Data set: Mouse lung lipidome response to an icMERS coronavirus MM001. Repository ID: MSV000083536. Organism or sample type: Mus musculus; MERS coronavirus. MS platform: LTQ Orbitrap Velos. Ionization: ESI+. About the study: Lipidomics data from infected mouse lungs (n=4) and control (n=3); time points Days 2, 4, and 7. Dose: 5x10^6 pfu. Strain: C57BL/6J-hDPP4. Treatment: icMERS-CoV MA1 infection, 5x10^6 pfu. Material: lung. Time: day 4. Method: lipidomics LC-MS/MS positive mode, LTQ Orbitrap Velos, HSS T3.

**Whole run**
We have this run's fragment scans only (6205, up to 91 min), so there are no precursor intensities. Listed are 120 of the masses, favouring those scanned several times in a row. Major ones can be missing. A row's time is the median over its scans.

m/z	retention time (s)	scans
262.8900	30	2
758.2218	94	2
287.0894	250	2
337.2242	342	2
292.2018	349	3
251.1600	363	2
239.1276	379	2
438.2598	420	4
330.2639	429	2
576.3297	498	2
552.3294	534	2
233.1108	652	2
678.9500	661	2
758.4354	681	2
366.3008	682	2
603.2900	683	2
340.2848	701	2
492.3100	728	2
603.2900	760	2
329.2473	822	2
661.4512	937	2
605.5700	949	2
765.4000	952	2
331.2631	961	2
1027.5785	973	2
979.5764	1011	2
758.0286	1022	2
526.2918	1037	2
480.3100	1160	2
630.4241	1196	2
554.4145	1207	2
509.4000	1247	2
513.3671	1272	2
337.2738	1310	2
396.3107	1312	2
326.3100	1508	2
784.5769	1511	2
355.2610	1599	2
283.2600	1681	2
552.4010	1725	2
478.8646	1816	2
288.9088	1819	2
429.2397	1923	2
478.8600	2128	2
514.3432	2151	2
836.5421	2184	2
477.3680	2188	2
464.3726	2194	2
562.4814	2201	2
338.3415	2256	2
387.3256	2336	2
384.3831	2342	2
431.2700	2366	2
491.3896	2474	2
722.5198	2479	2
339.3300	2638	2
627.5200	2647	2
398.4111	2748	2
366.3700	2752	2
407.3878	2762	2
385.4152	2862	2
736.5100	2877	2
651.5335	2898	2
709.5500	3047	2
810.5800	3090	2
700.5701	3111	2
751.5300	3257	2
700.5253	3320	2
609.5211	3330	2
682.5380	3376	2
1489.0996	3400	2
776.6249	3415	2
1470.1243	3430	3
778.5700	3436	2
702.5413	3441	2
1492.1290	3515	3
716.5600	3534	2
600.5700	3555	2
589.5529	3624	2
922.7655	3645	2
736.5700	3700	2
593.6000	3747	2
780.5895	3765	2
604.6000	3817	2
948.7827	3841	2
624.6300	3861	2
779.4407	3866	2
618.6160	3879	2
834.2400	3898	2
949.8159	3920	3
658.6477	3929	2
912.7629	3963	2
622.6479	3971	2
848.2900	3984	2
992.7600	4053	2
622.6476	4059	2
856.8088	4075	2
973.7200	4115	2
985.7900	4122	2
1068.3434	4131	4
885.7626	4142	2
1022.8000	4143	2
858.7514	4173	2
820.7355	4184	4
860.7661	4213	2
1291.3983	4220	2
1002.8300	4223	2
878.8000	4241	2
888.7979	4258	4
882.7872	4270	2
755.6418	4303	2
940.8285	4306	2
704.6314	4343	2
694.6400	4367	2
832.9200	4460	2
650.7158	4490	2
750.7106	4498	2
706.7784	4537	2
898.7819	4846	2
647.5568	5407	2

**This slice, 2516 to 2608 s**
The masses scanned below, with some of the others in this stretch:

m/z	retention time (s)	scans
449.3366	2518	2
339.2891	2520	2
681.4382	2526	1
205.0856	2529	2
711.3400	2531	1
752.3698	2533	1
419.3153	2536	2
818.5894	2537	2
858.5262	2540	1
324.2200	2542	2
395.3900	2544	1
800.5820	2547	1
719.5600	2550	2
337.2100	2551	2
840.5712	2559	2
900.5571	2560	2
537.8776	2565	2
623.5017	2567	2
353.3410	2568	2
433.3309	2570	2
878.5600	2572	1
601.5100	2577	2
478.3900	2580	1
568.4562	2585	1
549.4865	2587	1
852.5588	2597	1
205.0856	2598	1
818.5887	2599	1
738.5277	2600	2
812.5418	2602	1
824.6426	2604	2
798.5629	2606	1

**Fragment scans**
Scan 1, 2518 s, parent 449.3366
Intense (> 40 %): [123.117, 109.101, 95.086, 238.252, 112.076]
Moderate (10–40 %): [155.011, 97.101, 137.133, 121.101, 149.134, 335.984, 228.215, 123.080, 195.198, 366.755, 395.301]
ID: Best ion formula, uncertain: C26H45N2O4+. This scan alone may not settle the call.
Peak assignments: m/z 95.086 C7H11+; m/z 97.101 C7H13+; m/z 109.101 C8H13+; m/z 112.076 C6H10NO+; m/z 121.101 C9H13+; m/z 123.080 C8H11O+; m/z 123.117 C9H15+; m/z 137.133 C10H17+; m/z 149.134 C11H17+; m/z 238.252 C16H32N+; m/z 395.301 C23H41NO4+•

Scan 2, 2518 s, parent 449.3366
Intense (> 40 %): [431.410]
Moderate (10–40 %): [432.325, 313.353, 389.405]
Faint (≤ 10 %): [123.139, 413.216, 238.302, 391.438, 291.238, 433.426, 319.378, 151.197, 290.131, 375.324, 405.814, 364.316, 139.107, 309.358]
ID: Best ion formula, uncertain: C26H45N2O4+. This scan alone may not settle the call.

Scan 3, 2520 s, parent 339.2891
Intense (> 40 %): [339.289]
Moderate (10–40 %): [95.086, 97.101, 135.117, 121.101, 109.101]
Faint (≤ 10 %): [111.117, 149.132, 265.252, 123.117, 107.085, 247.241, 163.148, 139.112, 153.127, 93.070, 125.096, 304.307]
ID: Composition C21H39O3+; not identified further.
Peak assignments: m/z 93.070 C7H9+; m/z 95.086 C7H11+; m/z 97.101 C7H13+; m/z 107.085 C8H11+; m/z 109.101 C8H13+; m/z 111.117 C8H15+; m/z 121.101 C9H13+; m/z 123.117 C9H15+; m/z 125.096 C8H13O+; m/z 135.117 C10H15+; m/z 139.112 C9H15O+; m/z 149.132 C11H17+; m/z 153.127 C10H17O+; m/z 163.148 C12H19+; m/z 247.241 C18H31+ (loss of C3H8O3); m/z 265.252 C18H33O+ (loss of C3H6O2); m/z 339.289 C21H39O3+ precursor

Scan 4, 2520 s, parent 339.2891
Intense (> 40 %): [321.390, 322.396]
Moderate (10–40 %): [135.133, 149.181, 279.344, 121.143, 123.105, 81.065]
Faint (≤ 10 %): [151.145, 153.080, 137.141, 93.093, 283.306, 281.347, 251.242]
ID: Composition C21H39O3+; not identified further. This scan alone may not settle the call.

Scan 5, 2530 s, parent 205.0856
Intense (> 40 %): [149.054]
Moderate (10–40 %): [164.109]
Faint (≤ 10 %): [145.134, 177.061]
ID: Best ion formula, uncertain: C12H13O3+. Some main peaks are unassigned, so the spectrum may be mixed.

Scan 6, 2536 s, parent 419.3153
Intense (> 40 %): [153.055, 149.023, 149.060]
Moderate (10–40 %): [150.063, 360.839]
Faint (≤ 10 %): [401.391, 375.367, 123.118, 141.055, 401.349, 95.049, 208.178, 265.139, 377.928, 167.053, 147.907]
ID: Best ion formula, uncertain: C26H43O4+.
Peak assignments: m/z 95.049 C6H7O+; m/z 141.055 C7H9O3+; m/z 149.023 C8H5O3+; m/z 149.060 C9H9O2+; m/z 153.055 C8H9O3+

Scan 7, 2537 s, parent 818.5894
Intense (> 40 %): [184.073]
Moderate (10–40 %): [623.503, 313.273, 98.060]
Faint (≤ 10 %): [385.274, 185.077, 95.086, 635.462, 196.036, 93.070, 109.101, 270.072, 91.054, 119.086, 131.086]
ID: Probably PC 36:2;O2, C44H84NO10P, as [M+H]+.
Peak assignments: m/z 91.054 C7H7+; m/z 93.070 C7H9+; m/z 95.086 C7H11+; m/z 98.060 C5H8NO+; m/z 109.101 C8H13+; m/z 184.073 C5H15NO4P+; m/z 196.036 C5H11NO5P+; m/z 270.072 C8H17NO7P+; m/z 313.273 C19H37O3+; m/z 635.462 C34H68O8P+

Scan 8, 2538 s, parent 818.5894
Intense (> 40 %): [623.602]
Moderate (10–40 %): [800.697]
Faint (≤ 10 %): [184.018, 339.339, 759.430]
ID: Probably PC 36:2;O2, C44H84NO10P, as [M+H]+. This scan alone may not settle the call.

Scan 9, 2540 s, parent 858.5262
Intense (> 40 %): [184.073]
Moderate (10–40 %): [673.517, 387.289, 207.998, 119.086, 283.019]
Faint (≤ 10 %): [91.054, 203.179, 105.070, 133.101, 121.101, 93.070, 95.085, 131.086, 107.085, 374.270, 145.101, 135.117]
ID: Ion C48H77NO10P+, likely [M+H]+ of C48H76NO10P; structure open.
Peak assignments: m/z 91.054 C7H7+; m/z 93.070 C7H9+; m/z 95.085 C7H11+; m/z 105.070 C8H9+; m/z 107.085 C8H11+; m/z 119.086 C9H11+; m/z 121.101 C9H13+; m/z 131.086 C10H11+; m/z 133.101 C10H13+; m/z 184.073 C5H15NO4P+; m/z 203.179 C15H23+; m/z 283.019 C8H12O9P+; m/z 387.289 C25H39O3+

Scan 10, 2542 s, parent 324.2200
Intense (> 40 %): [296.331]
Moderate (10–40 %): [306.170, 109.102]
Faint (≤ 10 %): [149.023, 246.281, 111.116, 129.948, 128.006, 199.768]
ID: By mass alone: 111.116 C8H15+, 109.102 C8H13+.

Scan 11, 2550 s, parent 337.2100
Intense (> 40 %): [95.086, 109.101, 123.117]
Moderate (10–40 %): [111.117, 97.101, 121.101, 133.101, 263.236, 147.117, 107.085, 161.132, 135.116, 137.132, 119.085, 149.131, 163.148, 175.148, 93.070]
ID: By mass alone: 163.148 C12H19+, 161.132 C12H17+, 147.117 C11H15+, 137.132 C10H17+, 135.116 C10H15+, 133.101 C10H13+, 123.117 C9H15+, 121.101 C9H13+, 119.085 C9H11+, 111.117 C8H15+, 109.101 C8H13+, 107.085 C8H11+, 97.101 C7H13+, 95.086 C7H11+, 93.070 C7H9+. Ranked ion formulas (unconfirmed): C18H29N2O4+ 0.20.

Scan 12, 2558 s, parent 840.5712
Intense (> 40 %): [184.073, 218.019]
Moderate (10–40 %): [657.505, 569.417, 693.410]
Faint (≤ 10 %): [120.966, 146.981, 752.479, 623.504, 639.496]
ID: Probably PC 38:5;O2, C46H82NO10P, as [M+H]+.
Peak assignments: m/z 184.073 C5H15NO4P+

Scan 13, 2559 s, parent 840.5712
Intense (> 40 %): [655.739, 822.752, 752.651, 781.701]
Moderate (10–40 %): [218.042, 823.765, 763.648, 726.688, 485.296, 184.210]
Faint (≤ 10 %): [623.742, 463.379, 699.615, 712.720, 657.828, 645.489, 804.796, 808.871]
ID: Best ion formula, uncertain: C46H83NO10P+. This scan alone may not settle the call. Some main peaks are unassigned, so the spectrum may be mixed.

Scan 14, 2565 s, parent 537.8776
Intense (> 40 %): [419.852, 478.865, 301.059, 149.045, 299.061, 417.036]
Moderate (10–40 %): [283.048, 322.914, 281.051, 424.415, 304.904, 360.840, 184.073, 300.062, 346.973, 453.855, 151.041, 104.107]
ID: By mass alone: 104.107 C5H14NO+.

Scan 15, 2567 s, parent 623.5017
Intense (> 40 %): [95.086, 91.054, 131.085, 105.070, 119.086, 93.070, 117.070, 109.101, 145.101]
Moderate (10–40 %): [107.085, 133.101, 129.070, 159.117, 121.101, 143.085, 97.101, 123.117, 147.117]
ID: Ion C41H67O4+, likely [M+H-H2O]+ of C41H68O5; structure open. Class: Glycerolipids.
Peak assignments: m/z 91.054 C7H7+; m/z 93.070 C7H9+; m/z 95.086 C7H11+; m/z 97.101 C7H13+; m/z 105.070 C8H9+; m/z 107.085 C8H11+; m/z 109.101 C8H13+; m/z 117.070 C9H9+; m/z 119.086 C9H11+; m/z 121.101 C9H13+; m/z 123.117 C9H15+; m/z 129.070 C10H9+; m/z 131.085 C10H11+; m/z 133.101 C10H13+; m/z 143.085 C11H11+; m/z 145.101 C11H13+; m/z 147.117 C11H15+; m/z 159.117 C12H15+

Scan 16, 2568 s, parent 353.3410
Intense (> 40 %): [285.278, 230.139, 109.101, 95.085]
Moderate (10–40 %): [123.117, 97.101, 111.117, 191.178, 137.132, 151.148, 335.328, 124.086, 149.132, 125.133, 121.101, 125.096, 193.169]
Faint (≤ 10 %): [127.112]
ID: Ion C23H45O2+, likely [M+H]+ of C23H44O2; structure open.
Peak assignments: m/z 95.085 C7H11+; m/z 97.101 C7H13+; m/z 109.101 C8H13+; m/z 111.117 C8H15+; m/z 121.101 C9H13+; m/z 123.117 C9H15+; m/z 125.096 C8H13O+; m/z 125.133 C9H17+; m/z 127.112 C8H15O+; m/z 137.132 C10H17+; m/z 149.132 C11H17+; m/z 151.148 C11H19+; m/z 191.178 C14H23+; m/z 285.278 C18H37O2+ (loss of C5H8); m/z 335.328 C23H43O+ (loss of H2O)

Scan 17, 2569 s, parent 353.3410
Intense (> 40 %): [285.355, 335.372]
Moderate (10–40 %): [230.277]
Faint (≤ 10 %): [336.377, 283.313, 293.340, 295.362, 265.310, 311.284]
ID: Composition C23H45O2+; not identified further. This scan alone may not settle the call. Some main peaks are unassigned, so the spectrum may be mixed.

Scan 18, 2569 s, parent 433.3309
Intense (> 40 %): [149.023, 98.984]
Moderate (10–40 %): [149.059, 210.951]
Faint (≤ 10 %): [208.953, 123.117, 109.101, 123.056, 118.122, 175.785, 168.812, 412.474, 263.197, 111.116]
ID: Best ion formula, uncertain: C27H45O4+.
Possible structures for C27H44O4 [M+H]+ (probability): 2-O-decyl 1-O-nonyl benzene-1,2-dicarboxylate, CCCCCCCCCCOC(=O)c1ccccc1C(=O)OCCCCCCCCC, p=0.16; none of these, p=0.84
Peak assignments: m/z 109.101 C8H13+; m/z 123.117 C9H15+; m/z 149.023 C8H5O3+; m/z 149.059 C9H9O2+

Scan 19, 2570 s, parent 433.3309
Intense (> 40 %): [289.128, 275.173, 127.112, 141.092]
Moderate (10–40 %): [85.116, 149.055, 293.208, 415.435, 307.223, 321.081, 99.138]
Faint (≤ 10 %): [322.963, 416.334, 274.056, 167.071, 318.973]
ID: Best ion formula, uncertain: C27H45O4+. Some main peaks are unassigned, so the spectrum may be mixed.

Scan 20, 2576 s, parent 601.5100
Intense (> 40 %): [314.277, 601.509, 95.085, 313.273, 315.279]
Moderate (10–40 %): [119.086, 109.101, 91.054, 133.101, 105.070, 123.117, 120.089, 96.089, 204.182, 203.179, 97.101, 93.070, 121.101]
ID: By mass alone: 133.101 C10H13+, 123.117 C9H15+, 121.101 C9H13+, 119.086 C9H11+, 109.101 C8H13+, 105.070 C8H9+, 97.101 C7H13+, 95.085 C7H11+, 93.070 C7H9+, 91.054 C7H7+.

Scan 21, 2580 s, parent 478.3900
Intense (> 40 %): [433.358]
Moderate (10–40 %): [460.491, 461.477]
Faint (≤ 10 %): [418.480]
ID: Ranked ion formulas (unconfirmed): C29H52NO4+ 0.13.

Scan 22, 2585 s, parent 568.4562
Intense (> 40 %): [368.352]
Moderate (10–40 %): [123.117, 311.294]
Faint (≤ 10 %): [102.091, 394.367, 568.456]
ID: Ion C33H62NO6+, likely [M+H]+ of C33H61NO6; structure open.
Possible structures for C33H61NO6 [M+H]+ (probability): CCCCCCCCCCCCCCCCCC(=O)OCCN1C(C)(C)CC(OC(=O)CCC(=O)O)CC1(C)C (in silico), p=0.22; none of these, p=0.78
Peak assignments: m/z 102.091 C5H12NO+; m/z 123.117 C9H15+; m/z 311.294 C20H39O2+; m/z 368.352 C23H46NO2+; m/z 394.367 C25H48NO2+; m/z 568.456 C33H62NO6+ precursor

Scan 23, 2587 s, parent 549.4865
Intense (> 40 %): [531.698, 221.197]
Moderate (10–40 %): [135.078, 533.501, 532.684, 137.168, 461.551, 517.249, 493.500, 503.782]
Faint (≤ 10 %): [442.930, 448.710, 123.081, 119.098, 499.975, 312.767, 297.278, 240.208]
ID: Composition C35H65O4+; not identified further. This scan alone may not settle the call.

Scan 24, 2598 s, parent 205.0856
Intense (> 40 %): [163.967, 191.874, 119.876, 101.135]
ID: Best ion formula, uncertain: C12H13O3+.

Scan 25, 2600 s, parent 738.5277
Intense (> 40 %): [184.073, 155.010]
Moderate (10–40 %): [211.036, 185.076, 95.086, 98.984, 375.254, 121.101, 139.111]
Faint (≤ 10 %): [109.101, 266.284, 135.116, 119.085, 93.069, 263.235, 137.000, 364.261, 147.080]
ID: By mass alone: 121.101 C9H13+, 119.085 C9H11+, 109.101 C8H13+, 95.086 C7H11+, 93.069 C7H9+. Ranked ion formulas (unconfirmed): C38H77NO10P+ 0.44.

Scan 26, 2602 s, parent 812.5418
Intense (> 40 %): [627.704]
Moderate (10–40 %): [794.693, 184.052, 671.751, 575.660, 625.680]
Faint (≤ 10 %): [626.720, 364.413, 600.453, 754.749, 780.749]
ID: Best ion formula, uncertain: C44H79NO10P+. Another ion of the same compound would help confirm this. Some main peaks are unassigned, so the spectrum may be mixed.

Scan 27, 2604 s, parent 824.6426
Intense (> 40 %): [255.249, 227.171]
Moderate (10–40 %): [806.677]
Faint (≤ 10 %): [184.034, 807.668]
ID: Composition C44H90NO12+; not identified further. This scan alone may not settle the call. Some main peaks are unassigned, so the spectrum may be mixed.

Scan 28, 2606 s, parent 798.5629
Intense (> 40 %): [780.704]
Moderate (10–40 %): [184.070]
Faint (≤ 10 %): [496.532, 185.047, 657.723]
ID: Best ion formula, uncertain: C44H81NO9P+. Some main peaks are unassigned, so the spectrum may be mixed.

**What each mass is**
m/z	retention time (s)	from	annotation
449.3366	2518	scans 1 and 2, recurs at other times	tentatively C26H45N2O4+ (perhaps background, or a peak's tail)
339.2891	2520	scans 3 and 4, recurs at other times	C21H39O3+ (perhaps background, or a peak's tail)
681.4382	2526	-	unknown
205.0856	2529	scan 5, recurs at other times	tentatively C12H13O3+ (the spectrum may be mixed) (perhaps background, or a peak's tail)
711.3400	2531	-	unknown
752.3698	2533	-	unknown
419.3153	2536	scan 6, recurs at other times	tentatively C26H43O4+ (perhaps background, or a peak's tail)
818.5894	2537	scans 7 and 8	likely PC 36:2;O2, C44H84NO10P [M+H]+
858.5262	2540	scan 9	probably C48H76NO10P [M+H]+
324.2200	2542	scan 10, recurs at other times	unknown (perhaps background, or a peak's tail)
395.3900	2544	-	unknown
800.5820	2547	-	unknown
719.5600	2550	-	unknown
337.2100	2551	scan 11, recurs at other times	unknown (perhaps background, or a peak's tail)
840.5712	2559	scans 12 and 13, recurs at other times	likely PC 38:5;O2, C46H82NO10P [M+H]+ (perhaps background, or a peak's tail)
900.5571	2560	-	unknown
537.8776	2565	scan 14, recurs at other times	unknown (perhaps background, or a peak's tail)
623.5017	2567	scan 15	probably C41H68O5 [M+H-H2O]+
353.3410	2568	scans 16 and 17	probably C23H44O2 [M+H]+
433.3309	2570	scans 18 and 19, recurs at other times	tentatively C27H45O4+ (perhaps background, or a peak's tail)
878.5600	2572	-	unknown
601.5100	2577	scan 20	unknown
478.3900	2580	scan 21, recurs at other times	unknown (perhaps background, or a peak's tail)
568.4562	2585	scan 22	probably C33H61NO6 [M+H]+
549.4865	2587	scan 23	probably C35H65O4+
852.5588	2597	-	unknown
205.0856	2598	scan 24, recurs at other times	tentatively C12H13O3+ (perhaps background, or a peak's tail)
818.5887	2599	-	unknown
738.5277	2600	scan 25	unknown
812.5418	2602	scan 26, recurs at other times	tentatively C44H79NO10P+ (the spectrum may be mixed) (perhaps background, or a peak's tail)
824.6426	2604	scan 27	probably C44H90NO12+ (the spectrum may be mixed)
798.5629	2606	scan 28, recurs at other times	tentatively C44H81NO9P+ (the spectrum may be mixed) (perhaps background, or a peak's tail)